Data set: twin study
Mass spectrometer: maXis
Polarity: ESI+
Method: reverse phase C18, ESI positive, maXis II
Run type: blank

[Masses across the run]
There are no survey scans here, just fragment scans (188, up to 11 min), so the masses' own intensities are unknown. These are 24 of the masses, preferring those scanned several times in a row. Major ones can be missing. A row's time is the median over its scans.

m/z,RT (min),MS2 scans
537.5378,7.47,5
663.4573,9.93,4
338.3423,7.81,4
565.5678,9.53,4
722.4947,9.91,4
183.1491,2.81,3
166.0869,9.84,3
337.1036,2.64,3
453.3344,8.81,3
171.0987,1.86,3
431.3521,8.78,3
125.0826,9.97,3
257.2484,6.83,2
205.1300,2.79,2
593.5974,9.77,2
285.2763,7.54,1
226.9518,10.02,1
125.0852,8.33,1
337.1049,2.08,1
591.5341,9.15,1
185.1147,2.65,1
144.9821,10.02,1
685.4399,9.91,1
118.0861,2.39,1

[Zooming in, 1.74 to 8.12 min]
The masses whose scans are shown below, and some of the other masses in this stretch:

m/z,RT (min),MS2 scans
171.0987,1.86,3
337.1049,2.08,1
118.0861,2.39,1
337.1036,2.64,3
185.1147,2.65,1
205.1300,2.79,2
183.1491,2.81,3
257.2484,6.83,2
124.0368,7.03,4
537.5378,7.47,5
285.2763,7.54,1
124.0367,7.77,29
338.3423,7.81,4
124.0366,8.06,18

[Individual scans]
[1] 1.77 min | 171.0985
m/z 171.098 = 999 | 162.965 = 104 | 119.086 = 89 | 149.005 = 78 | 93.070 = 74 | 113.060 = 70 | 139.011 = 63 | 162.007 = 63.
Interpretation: Best ion formula, uncertain: C7H16NaO3+. A better scan would help confirm this.

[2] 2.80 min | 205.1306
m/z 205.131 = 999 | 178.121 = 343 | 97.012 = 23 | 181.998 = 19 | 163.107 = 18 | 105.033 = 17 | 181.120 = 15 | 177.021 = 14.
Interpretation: The ion is C10H18N2NaO+. A better scan would help confirm this.

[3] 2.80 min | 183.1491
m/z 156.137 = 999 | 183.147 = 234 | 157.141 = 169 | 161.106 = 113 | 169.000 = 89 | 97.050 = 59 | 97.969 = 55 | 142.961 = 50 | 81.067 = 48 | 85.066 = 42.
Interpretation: Likely formula C10H18N2O ([M+H]+, ion C10H19N2O+). A better scan would help confirm this. Estimated probability 0.89.
Assigned peaks: 156.137 C9H18NO+ (loss of HCN) | 183.147 C10H19N2O+ precursor

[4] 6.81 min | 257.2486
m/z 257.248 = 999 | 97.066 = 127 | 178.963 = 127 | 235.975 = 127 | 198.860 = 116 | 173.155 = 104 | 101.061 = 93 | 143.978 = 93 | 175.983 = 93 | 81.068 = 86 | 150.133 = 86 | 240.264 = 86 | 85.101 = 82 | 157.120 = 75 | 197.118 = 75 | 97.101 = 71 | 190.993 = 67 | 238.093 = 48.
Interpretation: The ion is C16H33O2+. A better scan would help confirm this.

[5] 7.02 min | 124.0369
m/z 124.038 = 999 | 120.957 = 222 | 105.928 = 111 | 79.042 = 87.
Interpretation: Likely inorganic or metal-containing ion. A better scan would help confirm this. Estimated probability 0.54.

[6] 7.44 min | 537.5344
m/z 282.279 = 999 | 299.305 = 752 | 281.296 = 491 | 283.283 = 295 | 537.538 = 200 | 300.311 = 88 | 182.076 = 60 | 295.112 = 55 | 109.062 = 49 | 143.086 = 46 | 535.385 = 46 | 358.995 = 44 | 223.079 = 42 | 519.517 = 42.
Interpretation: Tentatively N-[2-(hexadecanoylamino)ethyl]hexadecanamide, CCCCCCCCCCCCCCCC(=O)NCCNC(=O)CCCCCCCCCCCCCCC or a related isomer (C34H68N2O2, [M+H]+). Estimated probability 0.63. Class: Fatty Acyls. A better scan would help confirm this.
Assigned peaks: 143.086 C11H11+ | 282.279 C18H36NO+ | 299.305 C18H39N2O+ | 537.538 C34H69N2O2+ precursor

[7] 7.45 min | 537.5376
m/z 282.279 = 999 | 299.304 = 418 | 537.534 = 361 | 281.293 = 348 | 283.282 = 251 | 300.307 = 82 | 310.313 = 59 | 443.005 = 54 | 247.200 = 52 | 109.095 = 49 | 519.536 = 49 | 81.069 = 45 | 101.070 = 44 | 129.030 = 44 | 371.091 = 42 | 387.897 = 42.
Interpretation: Tentatively N-[2-(hexadecanoylamino)ethyl]hexadecanamide, CCCCCCCCCCCCCCCC(=O)NCCNC(=O)CCCCCCCCCCCCCCC or a related isomer (C34H68N2O2, [M+H]+). Estimated probability 0.61. Class: Fatty Acyls. A better scan would help confirm this.
Assigned peaks: 81.069 C6H9+ | 101.070 C4H9N2O+ | 281.293 C18H37N2+ | 282.279 C18H36NO+ | 299.304 C18H39N2O+ | 537.534 C34H69N2O2+ precursor

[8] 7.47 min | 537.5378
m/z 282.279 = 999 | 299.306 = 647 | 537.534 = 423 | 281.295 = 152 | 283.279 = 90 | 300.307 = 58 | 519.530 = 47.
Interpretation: Tentatively N-[2-(hexadecanoylamino)ethyl]hexadecanamide, CCCCCCCCCCCCCCCC(=O)NCCNC(=O)CCCCCCCCCCCCCCC or a related isomer (C34H68N2O2, [M+H]+). Estimated probability 0.60. Class: Fatty Acyls. A better scan would help confirm this.
Assigned peaks: 281.295 C18H37N2+ | 282.279 C18H36NO+ | 299.306 C18H39N2O+ | 537.534 C34H69N2O2+ precursor

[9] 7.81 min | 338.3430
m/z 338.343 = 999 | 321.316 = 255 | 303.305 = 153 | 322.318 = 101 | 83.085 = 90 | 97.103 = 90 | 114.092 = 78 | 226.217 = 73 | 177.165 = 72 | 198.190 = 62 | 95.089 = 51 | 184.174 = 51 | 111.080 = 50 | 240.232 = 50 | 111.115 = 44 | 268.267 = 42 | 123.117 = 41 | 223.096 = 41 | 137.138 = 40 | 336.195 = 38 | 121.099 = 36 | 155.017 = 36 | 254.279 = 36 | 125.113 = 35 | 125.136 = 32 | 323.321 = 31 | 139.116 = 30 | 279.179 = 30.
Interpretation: Best ion formula, uncertain: C22H44NO+.

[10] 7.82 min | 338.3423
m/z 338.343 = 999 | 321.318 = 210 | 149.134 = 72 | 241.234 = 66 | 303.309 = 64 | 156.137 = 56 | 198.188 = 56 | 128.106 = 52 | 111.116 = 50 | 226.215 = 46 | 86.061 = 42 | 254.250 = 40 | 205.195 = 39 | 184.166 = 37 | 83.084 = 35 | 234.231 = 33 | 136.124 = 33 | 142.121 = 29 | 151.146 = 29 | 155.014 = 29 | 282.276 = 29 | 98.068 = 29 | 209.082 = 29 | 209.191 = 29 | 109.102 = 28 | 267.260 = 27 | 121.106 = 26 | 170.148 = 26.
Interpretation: The ion is C22H44NO+.

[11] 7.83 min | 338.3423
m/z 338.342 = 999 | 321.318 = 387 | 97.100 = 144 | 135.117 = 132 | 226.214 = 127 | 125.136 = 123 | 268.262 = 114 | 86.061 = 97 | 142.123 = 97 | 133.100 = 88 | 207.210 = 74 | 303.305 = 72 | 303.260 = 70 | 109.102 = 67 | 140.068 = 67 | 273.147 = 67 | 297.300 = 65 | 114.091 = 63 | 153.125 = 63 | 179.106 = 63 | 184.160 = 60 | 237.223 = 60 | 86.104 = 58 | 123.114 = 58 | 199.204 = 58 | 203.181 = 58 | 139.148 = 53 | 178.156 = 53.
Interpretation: Best ion formula, uncertain: C22H44NO+.

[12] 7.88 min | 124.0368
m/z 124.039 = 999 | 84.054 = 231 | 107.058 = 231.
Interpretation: Best ion formula, uncertain: C4H7NNaO2+. A better scan would help confirm this.

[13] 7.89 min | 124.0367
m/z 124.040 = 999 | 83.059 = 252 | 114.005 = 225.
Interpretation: Best ion formula, uncertain: C4H7NNaO2+. A better scan would help confirm this.

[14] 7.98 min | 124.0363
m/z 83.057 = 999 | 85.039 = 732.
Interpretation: Best ion formula, uncertain: C4H7NNaO2+. A better scan would help confirm this.

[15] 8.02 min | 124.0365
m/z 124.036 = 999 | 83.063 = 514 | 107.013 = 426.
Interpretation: Best ion formula, uncertain: C4H7NNaO2+. A better scan would help confirm this.

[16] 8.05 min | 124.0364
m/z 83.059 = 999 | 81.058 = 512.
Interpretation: Best ion formula, uncertain: C4H7NNaO2+. A better scan would help confirm this.

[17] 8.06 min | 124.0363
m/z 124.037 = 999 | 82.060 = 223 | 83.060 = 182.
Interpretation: Best ion formula, uncertain: C4H7NNaO2+. A better scan would help confirm this.

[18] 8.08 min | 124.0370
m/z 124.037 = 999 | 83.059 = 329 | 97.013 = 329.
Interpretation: Best ion formula, uncertain: C4H7NNaO2+. A better scan would help confirm this. Estimated probability 0.63.

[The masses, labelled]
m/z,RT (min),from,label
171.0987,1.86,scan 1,tentatively C7H16NaO3+
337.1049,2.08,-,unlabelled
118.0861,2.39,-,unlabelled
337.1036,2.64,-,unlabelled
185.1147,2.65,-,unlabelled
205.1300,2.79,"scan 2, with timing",probably [M+Na]+ of the molecule that gives 183.1491 (C10H18N2O)
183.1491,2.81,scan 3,probably C10H18N2O [M+H]+
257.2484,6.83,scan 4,probably C16H33O2+
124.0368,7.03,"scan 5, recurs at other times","probably an inorganic or metal-containing ion (perhaps background, or a peak's tail)"
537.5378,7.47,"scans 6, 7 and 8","tentatively N-[2-(hexadecanoylamino)ethyl]hexadecanamide or an isomer, C34H68N2O2 [M+H]+, usually a lab contaminant"
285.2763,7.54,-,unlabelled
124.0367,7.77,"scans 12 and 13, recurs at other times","tentatively C4H7NNaO2+ (perhaps background, or a peak's tail)"
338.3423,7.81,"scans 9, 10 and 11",tentatively C22H44NO+
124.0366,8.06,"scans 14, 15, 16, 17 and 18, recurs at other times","tentatively C4H7NNaO2+ (perhaps background, or a peak's tail)"

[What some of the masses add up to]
- At 2.81 min, 2 masses probably come from one molecule, C10H18N2O: 183.1491 [M+H]+ and 205.1300 [M+Na]+.